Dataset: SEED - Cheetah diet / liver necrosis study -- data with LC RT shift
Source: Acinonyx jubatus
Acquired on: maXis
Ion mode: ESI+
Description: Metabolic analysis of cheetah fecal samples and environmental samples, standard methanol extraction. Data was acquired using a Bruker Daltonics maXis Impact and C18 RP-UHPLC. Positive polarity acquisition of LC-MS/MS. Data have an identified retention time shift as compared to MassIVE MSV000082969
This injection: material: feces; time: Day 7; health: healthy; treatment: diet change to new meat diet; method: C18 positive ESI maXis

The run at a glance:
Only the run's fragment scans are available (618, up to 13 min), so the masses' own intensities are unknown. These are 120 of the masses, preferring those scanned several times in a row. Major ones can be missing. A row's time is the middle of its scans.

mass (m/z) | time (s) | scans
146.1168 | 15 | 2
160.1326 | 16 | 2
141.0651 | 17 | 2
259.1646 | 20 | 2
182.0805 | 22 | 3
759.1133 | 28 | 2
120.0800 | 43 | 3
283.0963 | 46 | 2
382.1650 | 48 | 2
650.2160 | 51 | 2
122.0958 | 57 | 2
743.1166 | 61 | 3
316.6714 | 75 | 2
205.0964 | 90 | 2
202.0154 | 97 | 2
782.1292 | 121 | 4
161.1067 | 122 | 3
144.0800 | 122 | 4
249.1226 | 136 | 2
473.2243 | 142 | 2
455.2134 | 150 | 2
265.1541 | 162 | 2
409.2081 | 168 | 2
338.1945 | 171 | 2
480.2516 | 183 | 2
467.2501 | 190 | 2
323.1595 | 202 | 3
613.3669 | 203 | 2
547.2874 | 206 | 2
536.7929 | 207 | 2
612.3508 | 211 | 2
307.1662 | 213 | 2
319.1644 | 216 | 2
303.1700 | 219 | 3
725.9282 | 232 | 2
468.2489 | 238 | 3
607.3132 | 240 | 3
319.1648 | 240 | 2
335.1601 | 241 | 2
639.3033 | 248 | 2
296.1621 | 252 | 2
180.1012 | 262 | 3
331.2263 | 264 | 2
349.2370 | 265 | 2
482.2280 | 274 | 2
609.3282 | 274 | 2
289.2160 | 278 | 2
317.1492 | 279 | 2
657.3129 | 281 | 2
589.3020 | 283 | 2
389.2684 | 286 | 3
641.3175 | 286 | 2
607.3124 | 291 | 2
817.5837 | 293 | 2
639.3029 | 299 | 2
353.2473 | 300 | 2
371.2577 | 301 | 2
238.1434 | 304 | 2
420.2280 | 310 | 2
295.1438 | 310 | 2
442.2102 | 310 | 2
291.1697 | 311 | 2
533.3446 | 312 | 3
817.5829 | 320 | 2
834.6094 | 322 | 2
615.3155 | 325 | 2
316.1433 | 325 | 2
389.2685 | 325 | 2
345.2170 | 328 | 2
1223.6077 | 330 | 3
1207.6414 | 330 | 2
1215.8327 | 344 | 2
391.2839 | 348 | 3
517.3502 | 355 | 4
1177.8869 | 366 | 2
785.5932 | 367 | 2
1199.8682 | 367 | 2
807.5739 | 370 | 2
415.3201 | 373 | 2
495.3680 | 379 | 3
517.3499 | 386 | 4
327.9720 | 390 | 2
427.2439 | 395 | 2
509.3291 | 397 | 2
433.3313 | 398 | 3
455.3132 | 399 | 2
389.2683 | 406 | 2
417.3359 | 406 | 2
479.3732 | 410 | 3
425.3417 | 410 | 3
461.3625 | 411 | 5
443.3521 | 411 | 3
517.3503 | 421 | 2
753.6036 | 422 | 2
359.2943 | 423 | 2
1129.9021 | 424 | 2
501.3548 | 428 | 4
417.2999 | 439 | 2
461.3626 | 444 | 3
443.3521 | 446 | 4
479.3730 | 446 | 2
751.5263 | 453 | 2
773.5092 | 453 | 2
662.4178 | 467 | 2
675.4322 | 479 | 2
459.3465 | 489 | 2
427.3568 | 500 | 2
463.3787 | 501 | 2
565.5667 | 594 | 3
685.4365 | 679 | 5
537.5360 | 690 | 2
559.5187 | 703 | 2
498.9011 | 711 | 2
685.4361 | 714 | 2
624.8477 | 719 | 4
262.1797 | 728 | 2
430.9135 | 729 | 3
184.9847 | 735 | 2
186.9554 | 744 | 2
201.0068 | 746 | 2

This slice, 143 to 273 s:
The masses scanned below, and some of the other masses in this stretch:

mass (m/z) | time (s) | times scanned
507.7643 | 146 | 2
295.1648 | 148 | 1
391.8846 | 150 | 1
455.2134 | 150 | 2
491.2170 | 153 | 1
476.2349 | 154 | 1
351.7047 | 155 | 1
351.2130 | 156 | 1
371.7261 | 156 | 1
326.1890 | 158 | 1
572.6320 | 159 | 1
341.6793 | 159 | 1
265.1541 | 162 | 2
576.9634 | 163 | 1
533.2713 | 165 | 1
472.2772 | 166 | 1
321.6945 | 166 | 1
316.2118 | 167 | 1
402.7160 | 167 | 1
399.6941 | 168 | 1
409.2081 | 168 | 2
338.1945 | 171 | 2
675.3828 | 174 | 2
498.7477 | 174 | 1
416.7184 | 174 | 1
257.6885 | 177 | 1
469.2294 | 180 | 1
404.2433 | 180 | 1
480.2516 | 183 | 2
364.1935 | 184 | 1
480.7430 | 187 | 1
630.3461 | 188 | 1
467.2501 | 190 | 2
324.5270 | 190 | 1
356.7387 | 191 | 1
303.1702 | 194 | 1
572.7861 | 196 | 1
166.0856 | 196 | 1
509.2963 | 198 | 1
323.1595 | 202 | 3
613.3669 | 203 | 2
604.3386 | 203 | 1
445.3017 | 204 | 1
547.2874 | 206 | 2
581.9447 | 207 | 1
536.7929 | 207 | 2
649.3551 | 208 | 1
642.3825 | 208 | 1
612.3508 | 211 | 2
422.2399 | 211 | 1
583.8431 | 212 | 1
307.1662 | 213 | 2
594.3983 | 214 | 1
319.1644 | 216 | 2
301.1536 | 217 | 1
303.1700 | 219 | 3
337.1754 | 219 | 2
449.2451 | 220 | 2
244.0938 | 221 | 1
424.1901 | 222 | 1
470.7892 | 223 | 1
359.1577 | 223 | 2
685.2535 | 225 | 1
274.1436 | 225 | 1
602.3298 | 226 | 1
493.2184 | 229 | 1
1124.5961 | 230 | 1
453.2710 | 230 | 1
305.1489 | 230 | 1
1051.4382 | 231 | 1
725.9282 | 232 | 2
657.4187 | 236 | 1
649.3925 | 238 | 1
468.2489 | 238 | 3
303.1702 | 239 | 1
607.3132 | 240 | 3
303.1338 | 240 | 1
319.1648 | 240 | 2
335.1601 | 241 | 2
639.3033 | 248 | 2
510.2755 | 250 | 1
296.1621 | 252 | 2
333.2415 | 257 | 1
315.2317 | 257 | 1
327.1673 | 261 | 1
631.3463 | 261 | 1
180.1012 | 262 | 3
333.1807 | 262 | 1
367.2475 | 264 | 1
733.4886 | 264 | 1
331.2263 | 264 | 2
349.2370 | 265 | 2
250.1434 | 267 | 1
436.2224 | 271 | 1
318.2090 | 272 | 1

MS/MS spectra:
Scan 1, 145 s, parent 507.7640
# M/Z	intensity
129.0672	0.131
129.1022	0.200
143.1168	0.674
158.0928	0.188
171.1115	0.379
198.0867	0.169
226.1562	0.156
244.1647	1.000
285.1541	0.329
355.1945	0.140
Low-mass fragments fit 129.1022 C6H13N2O+. Formula: undetermined. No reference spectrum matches.

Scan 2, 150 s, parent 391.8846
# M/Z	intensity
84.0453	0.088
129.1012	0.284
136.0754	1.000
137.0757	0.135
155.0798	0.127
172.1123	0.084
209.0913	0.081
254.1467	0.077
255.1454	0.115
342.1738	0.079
Low-mass fragments fit 172.1123 C12H14N+, 136.0754 C8H10NO+. Formula: undetermined. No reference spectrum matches.

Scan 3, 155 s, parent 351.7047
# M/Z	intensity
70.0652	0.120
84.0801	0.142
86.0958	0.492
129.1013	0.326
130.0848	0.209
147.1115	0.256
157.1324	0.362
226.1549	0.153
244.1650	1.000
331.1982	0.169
Low-mass fragments fit 147.1115 C6H15N2O2+, 86.0958 C5H12N+, 84.0801 C5H10N+, 70.0652 C4H8N+. Formula: undetermined. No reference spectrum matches.

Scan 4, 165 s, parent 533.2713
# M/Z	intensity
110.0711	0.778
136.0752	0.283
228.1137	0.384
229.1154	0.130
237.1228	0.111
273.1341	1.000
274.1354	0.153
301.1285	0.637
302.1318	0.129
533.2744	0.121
Likely formula C25H36N6O7 ([M+H]+, ion C25H37N6O7+). Confidence 0.97. Likely class: Polypeptides.
Chance of each structure for C25H36N6O7 [M+H]+:
CC(C)CC(NC(=O)C(NC(=O)C(Cc1ccc(O)cc1)NC(=O)C(N)Cc1cnc[nH]1)C(C)O)C(=O)O (in silico), p=7%
CCC(C)C(NC(=O)C(NC(=O)C(Cc1ccc(O)cc1)NC(=O)C(N)Cc1cnc[nH]1)C(C)O)C(=O)O (in silico), p=6%
none of these, p=87%
Fragment ions:
110.0711 C5H8N3+
136.0752 C8H10NO+
228.1137 C15H16O2+•
237.1228 C12H17N2O3+
273.1341 C14H17N4O2+
533.2744 precursor

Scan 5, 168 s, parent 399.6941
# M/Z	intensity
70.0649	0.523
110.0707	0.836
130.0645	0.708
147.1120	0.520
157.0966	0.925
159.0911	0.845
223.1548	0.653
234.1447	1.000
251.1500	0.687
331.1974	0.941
Low-mass fragments fit 159.0911 C10H11N2+, 147.1120 C6H15N2O2+, 130.0645 C9H8N+, 70.0649 C4H8N+. Formula: undetermined. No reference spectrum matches.

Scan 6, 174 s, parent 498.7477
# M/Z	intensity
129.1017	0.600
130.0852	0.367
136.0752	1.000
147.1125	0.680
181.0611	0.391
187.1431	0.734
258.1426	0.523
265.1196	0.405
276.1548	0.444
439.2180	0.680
Formula: undetermined. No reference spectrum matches.

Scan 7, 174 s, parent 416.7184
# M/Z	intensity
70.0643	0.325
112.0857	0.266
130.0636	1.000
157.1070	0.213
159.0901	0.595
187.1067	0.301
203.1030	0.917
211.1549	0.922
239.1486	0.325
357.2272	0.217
Low-mass fragments fit 159.0901 C10H11N2+, 157.1070 C6H13N4O+, 130.0636 C9H8N+, 112.0857 C5H10N3+, 70.0643 C4H8N+. Formula: undetermined. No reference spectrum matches.

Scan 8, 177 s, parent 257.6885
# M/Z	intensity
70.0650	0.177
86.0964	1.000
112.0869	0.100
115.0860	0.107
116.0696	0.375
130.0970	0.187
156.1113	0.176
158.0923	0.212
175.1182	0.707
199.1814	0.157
Formula: undetermined. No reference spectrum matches.

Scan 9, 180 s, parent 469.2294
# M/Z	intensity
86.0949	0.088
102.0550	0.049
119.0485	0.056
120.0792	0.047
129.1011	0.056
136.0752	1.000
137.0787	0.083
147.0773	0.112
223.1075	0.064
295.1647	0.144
Likely formula C21H32N4O8 ([M+H]+, ion C21H33N4O8+). Confidence 0.93. Likely class: Polypeptides.
Fragment ions:
102.0550 C4H8NO2+
119.0485 C8H7O+
129.1011 C6H13N2O+
136.0752 C8H10NO+
223.1075 C11H15N2O3+
295.1647 C15H23N2O4+

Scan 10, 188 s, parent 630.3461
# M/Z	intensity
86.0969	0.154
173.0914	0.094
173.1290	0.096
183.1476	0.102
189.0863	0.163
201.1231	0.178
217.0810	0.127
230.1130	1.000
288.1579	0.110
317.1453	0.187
Likely formula C27H47N7O10 ([M+H]+, ion C27H48N7O10+). Confidence 0.90. Likely class: Polypeptides.
Fragment ions:
86.0969 C5H12N+
173.0914 C7H13N2O3+
183.1476 C10H19N2O+
201.1231 C9H17N2O3+
288.1579 C17H22NO3+
317.1453 C12H21N4O6+

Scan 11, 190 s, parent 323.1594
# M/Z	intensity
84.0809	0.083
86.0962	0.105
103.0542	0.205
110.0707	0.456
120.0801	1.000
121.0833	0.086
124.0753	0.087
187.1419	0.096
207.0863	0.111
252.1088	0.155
Ion formula C16H23N2O5+; adduct and structure open. Confidence 0.94.
Fragment ions:
84.0809 C5H10N+
86.0962 C5H12N+
103.0542 C8H7+
120.0801 C8H10N+
124.0753 C7H10NO+
252.1088 C12H16N2O4+•

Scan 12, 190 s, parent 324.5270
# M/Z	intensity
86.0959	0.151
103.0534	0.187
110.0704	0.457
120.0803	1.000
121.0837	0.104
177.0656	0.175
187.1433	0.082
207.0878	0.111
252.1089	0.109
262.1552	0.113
Low-mass fragments fit 120.0803 C8H10N+, 110.0704 C5H8N3+, 103.0534 C8H7+, 86.0959 C5H12N+. Formula: undetermined. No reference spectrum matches.

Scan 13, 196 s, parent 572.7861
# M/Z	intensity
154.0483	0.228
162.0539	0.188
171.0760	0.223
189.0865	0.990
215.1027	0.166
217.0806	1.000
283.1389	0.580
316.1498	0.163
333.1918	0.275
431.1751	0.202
Formula: undetermined. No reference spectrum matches.

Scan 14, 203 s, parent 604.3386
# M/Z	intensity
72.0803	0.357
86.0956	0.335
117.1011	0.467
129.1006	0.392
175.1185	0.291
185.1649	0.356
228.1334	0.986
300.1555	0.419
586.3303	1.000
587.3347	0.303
Formula only (level 4): C33H42FN7O3, [M+H]+.
Fragment ions:
72.0803 C4H10N+
86.0956 C5H12N+
117.1011 C5H13N2O+
175.1185 C6H15N4O2+
185.1649 C10H21N2O+
228.1334 C10H18N3O3+
586.3303 C33H41FN7O2+

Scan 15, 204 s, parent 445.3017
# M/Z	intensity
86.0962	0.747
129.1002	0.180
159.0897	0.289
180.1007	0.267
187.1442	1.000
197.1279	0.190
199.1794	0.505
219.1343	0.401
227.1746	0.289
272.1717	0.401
Likely formula C21H40N4O6 ([M+H]+, ion C21H41N4O6+). Confidence 0.96.
Fragment ions:
86.0962 C5H12N+
180.1007 C10H14NO2+
187.1442 C9H19N2O2+
197.1279 C10H17N2O2+
199.1794 C11H23N2O+
219.1343 C9H19N2O4+
227.1746 C12H23N2O2+

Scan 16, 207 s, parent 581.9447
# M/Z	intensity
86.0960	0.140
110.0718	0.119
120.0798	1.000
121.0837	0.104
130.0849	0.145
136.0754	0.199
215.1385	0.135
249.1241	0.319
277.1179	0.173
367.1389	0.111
Low-mass fragments fit 136.0754 C8H10NO+, 120.0798 C8H10N+, 86.0960 C5H12N+. Formula: undetermined. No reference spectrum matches.

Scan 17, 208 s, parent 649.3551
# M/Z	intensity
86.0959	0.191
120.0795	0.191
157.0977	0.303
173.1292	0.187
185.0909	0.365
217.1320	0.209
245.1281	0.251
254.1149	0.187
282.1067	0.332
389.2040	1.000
Low-mass fragments fit 120.0795 C8H10N+, 86.0959 C5H12N+. Formula: undetermined. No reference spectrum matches.

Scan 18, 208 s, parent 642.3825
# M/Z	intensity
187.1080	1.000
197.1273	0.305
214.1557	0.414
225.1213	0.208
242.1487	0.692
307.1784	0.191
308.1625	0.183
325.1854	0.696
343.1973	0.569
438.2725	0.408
Likely formula C29H51N7O9 ([M+H]+, ion C29H52N7O9+). Confidence 0.94.
Fragment ions:
187.1080 C8H15N2O3+
197.1273 C10H17N2O2+
242.1487 C11H20N3O3+
307.1784 C20H23N2O+
308.1625 C20H22NO2+
343.1973 C15H27N4O5+
438.2725 C26H36N3O3+

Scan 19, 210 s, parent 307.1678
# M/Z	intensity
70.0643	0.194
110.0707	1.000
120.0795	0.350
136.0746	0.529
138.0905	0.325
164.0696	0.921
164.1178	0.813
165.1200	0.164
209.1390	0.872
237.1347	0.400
Low-mass fragments fit 120.0795 C8H10N+, 70.0643 C4H8N+. Formula: undetermined. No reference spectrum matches.

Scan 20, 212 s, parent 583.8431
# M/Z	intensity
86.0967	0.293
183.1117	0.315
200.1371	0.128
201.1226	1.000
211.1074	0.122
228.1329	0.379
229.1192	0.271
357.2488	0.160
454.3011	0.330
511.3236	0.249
Low-mass fragments fit 86.0967 C5H12N+. Formula: undetermined. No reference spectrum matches.

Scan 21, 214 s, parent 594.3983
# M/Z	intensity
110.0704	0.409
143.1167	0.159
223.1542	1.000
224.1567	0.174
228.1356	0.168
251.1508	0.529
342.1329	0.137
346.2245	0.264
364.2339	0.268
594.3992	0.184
Likely formula C29H51N7O6 ([M+H]+, ion C29H52N7O6+). Confidence 0.90.
Fragment ions:
110.0704 C5H8N3+
143.1167 C7H15N2O+
251.1508 C14H21NO3+•
346.2245 C20H30N2O3+•
594.3992 precursor

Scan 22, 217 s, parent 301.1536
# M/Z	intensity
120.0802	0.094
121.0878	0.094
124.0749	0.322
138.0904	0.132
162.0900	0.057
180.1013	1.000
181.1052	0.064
Ion formula C17H21N2O3+; adduct and structure open. Confidence 0.98.
Fragment ions:
120.0802 C8H10N+
124.0749 C7H10NO+
138.0904 C8H12NO+
162.0900 C10H12NO+
180.1013 C10H14NO2+

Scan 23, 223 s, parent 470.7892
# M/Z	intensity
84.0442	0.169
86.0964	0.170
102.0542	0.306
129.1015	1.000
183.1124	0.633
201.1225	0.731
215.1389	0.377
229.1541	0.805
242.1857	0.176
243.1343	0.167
Low-mass fragments fit 102.0542 C4H8NO2+, 86.0964 C5H12N+, 84.0442 C4H6NO+. Formula: undetermined. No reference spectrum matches.

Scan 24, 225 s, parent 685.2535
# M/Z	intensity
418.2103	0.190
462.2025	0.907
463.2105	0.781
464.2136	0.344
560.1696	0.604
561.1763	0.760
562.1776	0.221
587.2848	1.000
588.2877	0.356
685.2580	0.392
Likely formula C33H40N4O10S ([M+H]+, ion C33H41N4O10S+). Confidence 0.87. Likely class: Tetrapyrroles and derivatives.
Fragment ions:
587.2848 C33H39N4O6+
685.2580 precursor

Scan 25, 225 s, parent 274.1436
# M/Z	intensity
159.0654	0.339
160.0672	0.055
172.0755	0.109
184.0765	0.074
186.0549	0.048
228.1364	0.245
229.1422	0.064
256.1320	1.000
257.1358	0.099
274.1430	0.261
Likely formula C16H19NO3 ([M+H]+, ion C16H20NO3+). Confidence 0.97.
Chance of each structure for C16H19NO3 [M+H]+:
O=C(O)CCCCCCc1cc(=O)c2ccccc2[nH]1 (in silico), p=13%
2-hexyl-4-oxo-3H-quinoline-3-carboxylic acid, CCCCCCC1=Nc2ccccc2C(=O)C1C(=O)O, p=6%
none of these, p=81%
Fragment ions:
172.0755 C11H10NO+
186.0549 C11H8NO2+
228.1364 C15H18NO+
256.1320 C16H18NO2+
274.1430 precursor

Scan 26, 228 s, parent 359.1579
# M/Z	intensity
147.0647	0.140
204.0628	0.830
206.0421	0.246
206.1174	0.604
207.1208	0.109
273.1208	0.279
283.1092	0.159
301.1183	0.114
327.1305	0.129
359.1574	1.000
Neutral losses: CH4O to 327.1305. Formula: undetermined. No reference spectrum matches.

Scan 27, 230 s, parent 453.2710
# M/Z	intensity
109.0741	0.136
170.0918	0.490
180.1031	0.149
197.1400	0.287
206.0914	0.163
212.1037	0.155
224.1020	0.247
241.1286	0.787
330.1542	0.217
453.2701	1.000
Likely formula C22H36N4O6 ([M+H]+, ion C22H37N4O6+). Confidence 0.93. Likely class: Peptidomimetics.
Chance of each structure for C22H36N4O6 [M+H]+:
Cn1cncc1CC(NC(=O)CCNC(=O)CCCCCCCCCCC(=O)O)C(=O)O (in silico), p=22%
none of these, p=78%
Fragment ions:
170.0918 C7H12N3O2+
206.0914 C10H12N3O2+
224.1020 C10H14N3O3+
241.1286 C10H17N4O3+
453.2701 precursor

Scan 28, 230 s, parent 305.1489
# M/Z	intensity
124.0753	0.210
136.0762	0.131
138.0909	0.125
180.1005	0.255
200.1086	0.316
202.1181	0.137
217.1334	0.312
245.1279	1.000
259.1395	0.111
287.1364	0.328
Likely formula C16H20N2O4 ([M+H]+, ion C16H21N2O4+). Confidence 0.94. Likely class: Pyrrolines.
Chance of each structure for C16H20N2O4 [M+H]+:
CCC1=C(C=C2NC(=O)C(CCC(=O)O)=C2C)NC(=O)C1C, p=20%
CCC1C(=O)NC(C=C2NC(=O)C(CCC(=O)O)=C2C)=C1C, p=17%
none of these, p=63%
Fragment ions:
124.0753 C7H10NO+
138.0909 C8H12NO+
180.1005 C10H14NO2+
217.1334 C13H17N2O+
245.1279 C14H17N2O2+
287.1364 C16H19N2O3+

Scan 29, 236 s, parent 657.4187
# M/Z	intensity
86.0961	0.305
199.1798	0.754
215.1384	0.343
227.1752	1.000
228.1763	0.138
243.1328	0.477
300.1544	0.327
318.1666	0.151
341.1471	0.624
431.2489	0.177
Likely formula C31H56N6O9 ([M+H]+, ion C31H57N6O9+). Confidence 0.95.
Fragment ions:
86.0961 C5H12N+
199.1798 C11H23N2O+
215.1384 C10H19N2O3+
227.1752 C12H23N2O2+
300.1544 C13H22N3O5+
341.1471 C19H21N2O4+
431.2489 C19H35N4O7+

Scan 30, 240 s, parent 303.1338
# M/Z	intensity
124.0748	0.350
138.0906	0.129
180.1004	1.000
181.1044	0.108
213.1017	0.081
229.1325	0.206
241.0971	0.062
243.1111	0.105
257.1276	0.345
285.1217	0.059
Likely formula C16H18N2O4 ([M+H]+, ion C16H19N2O4+). Confidence 0.94.
Fragment ions:
124.0748 C7H10NO+
138.0906 C8H12NO+
180.1004 C10H14NO2+
213.1017 C13H13N2O+
229.1325 C14H17N2O+
241.0971 C14H13N2O2+
243.1111 C14H15N2O2+
257.1276 C15H17N2O2+
285.1217 C16H17N2O3+

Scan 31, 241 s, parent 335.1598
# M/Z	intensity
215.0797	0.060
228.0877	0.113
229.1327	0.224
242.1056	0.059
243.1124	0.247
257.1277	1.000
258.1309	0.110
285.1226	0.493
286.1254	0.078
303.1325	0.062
Likely formula C17H22N2O5 ([M+H]+, ion C17H23N2O5+). Confidence 0.94.
Fragment ions:
215.0797 C12H11N2O2+
228.0877 C13H12N2O2+•
229.1327 C14H17N2O+
243.1124 C14H15N2O2+
257.1277 C15H17N2O2+
285.1226 C16H17N2O3+
303.1325 C16H19N2O4+

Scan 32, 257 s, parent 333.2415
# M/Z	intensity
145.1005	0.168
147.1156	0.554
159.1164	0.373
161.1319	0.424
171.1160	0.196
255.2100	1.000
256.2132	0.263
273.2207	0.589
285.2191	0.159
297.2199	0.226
Ion formula C21H33O3+; adduct and structure open. Confidence 1.00. Likely class: Steroids and steroid derivatives.
Chance of each structure for C21H32O3 [M+H]+:
17alpha-hydroxypregnenolone, CC(=O)C1(O)CCC2C3CC=C4CC(O)CCC4(C)C3CCC21C, p=24%
CC(=O)C12OC1CC1C3CCC4CC(O)CCC4(C)C3CCC12C, p=8%
Epiandrosterone acetate, CC(=O)OC1CCC2(C)C(CCC3C4CCC(=O)C4(C)CCC32)C1, p=7%
Dihydrotestosterone acetate, CC(=O)OC1CCC2C3CCC4CC(=O)CCC4(C)C3CCC12C, p=5%
CC(=O)OC1CCC2C3CCC4CC(=O)CCC4C3(C)CCC12C, p=5%
none of these, p=51%
Fragment ions:
145.1005 C11H13+
147.1156 C11H15+
159.1164 C12H15+
161.1319 C12H17+
171.1160 C13H15+
255.2100 C19H27+
273.2207 C19H29O+
285.2191 C20H29O+
297.2199 C21H29O+

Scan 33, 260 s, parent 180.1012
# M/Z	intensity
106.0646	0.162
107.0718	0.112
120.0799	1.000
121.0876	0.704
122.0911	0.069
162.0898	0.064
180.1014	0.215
Likely formula C10H13NO2 ([M+H]+, ion C10H14NO2+). Confidence 0.81. Likely class: Pyridines and derivatives.
Fragment ions:
106.0646 C7H8N+
107.0718 C7H9N+•
120.0799 C8H10N+
121.0876 C8H11N+•
162.0898 C10H12NO+
180.1014 precursor

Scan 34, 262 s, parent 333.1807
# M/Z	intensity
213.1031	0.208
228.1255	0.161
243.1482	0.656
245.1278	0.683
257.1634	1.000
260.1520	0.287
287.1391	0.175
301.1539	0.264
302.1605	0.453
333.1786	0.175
Likely formula C18H24N2O4 ([M+H]+, ion C18H25N2O4+). Confidence 0.90.
Fragment ions:
228.1255 C14H16N2O+•
243.1482 C15H19N2O+
245.1278 C14H17N2O2+
257.1634 C16H21N2O+
260.1520 C15H20N2O2+•
287.1391 C16H19N2O3+
301.1539 C17H21N2O3+
302.1605 C17H22N2O3+•
333.1786 precursor

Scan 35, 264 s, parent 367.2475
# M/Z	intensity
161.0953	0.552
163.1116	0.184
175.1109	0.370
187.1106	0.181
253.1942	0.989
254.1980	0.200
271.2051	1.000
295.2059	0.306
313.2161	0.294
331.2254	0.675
[M+H]+ of C21H34O5; best candidate, uncertain: Cortolone, CC12CCC(O)CC1CCC1C2C(=O)CC2(C)C1CCC2(O)C(O)CO. Confidence 0.56. Likely class: Steroids and steroid derivatives.
Chance of each structure for C21H34O5 [M+H]+:
Cortolone, CC12CCC(O)CC1CCC1C2C(=O)CC2(C)C1CCC2(O)C(O)CO, p=56%
none of these, p=44%
Fragment ions:
161.0953 C11H13O+
163.1116 C11H15O+
175.1109 C12H15O+
187.1106 C13H15O+
253.1942 C19H25+
271.2051 C19H27O+
295.2059 C21H27O+
313.2161 C21H29O2+
331.2254 C21H31O3+

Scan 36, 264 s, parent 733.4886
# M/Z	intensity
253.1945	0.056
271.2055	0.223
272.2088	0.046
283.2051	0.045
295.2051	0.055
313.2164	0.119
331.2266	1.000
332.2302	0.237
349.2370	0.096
Appears at about the same time as scan 35, and the two masses fit one molecule, C21H34O5, as [M+H]+ there and [2M+H]+ here. So this ion is probably C42H69O10+.
Fragment ions:
253.1945 C19H25+
271.2055 C19H27O+
283.2051 C20H27O+
295.2051 C21H27O+
313.2164 C21H29O2+
331.2266 C21H31O3+
349.2370 C21H33O4+

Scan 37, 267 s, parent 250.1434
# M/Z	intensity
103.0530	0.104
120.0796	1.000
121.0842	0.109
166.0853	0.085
Ion formula C14H20NO3+; adduct and structure open. Confidence 1.00. Likely class: Carboxylic acids and derivatives.
Fragment ions:
103.0530 C8H7+
120.0796 C8H10N+
166.0853 C9H12NO2+

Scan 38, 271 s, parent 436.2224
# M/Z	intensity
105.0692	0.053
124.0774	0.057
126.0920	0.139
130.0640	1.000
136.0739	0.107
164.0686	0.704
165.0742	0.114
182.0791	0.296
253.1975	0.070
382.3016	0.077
Low-mass fragments fit 130.0640 C9H8N+, 105.0692 C8H9+. Formula: undetermined. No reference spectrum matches.

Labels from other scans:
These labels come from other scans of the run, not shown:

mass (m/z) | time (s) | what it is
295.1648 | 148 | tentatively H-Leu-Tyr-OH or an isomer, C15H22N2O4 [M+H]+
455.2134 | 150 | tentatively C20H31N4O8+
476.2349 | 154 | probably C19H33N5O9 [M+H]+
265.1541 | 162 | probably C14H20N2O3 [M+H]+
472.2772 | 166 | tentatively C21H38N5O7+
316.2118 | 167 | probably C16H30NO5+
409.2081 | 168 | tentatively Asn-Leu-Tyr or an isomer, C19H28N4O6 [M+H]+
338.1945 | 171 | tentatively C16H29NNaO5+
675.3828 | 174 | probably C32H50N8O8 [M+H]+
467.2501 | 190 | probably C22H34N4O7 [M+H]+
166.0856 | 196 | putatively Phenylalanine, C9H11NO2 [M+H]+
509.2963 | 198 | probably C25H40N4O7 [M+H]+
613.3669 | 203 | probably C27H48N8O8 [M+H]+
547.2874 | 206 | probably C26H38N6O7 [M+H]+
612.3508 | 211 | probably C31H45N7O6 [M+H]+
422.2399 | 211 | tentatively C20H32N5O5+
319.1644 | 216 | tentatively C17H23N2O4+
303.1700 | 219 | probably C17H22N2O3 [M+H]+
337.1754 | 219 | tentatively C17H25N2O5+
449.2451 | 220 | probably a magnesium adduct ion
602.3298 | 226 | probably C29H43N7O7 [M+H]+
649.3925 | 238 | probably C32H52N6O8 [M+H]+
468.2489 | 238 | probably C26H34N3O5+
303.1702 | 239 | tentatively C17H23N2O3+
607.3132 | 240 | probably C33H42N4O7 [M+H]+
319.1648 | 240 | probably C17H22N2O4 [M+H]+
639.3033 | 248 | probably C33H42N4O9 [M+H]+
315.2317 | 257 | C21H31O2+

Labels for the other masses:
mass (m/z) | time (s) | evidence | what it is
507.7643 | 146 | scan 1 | unlabelled
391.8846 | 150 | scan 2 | unlabelled
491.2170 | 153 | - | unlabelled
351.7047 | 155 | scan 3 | unlabelled
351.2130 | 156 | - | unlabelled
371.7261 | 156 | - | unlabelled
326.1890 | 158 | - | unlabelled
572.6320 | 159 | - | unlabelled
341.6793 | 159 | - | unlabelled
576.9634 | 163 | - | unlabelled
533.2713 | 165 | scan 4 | probably C25H36N6O7 [M+H]+
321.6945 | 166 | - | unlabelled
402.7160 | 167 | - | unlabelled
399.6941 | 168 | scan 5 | unlabelled
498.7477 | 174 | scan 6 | unlabelled
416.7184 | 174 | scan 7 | unlabelled
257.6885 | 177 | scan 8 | unlabelled
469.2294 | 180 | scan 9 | probably C21H32N4O8 [M+H]+
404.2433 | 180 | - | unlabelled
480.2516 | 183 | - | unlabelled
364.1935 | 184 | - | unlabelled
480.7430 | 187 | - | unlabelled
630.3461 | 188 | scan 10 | probably C27H47N7O10 [M+H]+
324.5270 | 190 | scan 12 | unlabelled
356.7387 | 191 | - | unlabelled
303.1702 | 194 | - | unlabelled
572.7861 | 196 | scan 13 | unlabelled
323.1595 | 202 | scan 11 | C16H23N2O5+
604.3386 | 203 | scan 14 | probably C33H42FN7O3 [M+H]+
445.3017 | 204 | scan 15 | probably C21H40N4O6 [M+H]+
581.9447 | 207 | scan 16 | unlabelled
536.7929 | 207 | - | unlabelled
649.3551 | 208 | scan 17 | unlabelled
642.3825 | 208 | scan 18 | probably C29H51N7O9 [M+H]+
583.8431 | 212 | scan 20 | unlabelled
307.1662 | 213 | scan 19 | unlabelled
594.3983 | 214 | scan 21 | probably C29H51N7O6 [M+H]+
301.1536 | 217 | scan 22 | C17H21N2O3+
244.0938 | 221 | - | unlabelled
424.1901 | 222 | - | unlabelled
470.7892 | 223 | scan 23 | unlabelled
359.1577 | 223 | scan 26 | unlabelled
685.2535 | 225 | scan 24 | probably C33H40N4O10S [M+H]+
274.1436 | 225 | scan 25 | probably C16H19NO3 [M+H]+
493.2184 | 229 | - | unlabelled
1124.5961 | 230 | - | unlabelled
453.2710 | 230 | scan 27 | probably C22H36N4O6 [M+H]+
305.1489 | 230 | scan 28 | probably C16H20N2O4 [M+H]+
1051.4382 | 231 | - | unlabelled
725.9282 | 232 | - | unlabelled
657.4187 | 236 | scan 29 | probably C31H56N6O9 [M+H]+
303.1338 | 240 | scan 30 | probably C16H18N2O4 [M+H]+
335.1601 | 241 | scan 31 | probably C17H22N2O5 [M+H]+
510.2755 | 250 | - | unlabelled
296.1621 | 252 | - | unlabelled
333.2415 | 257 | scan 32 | C21H33O3+
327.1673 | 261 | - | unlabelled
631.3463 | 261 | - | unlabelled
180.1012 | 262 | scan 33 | probably C10H13NO2 [M+H]+
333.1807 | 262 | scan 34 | probably C18H24N2O4 [M+H]+
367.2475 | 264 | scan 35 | tentatively Cortolone, C21H34O5 [M+H]+
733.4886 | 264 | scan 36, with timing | probably [2M+H]+ of the molecule that gives 367.2475 (tentatively Cortolone)
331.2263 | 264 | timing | probably [M+H-2H2O]+ of the molecule that gives 367.2475 (tentatively Cortolone)
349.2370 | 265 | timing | probably [M+H-H2O]+ of the molecule that gives 367.2475 (tentatively Cortolone)
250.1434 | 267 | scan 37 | C14H20NO3+
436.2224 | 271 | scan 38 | unlabelled
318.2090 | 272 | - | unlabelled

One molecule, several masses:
- At 264 s, 4 masses probably come from one molecule, tentatively Cortolone (C21H34O5): 367.2475 [M+H]+, 349.2370 [M+H-H2O]+, 331.2263 [M+H-2H2O]+ and 733.4886 [2M+H]+.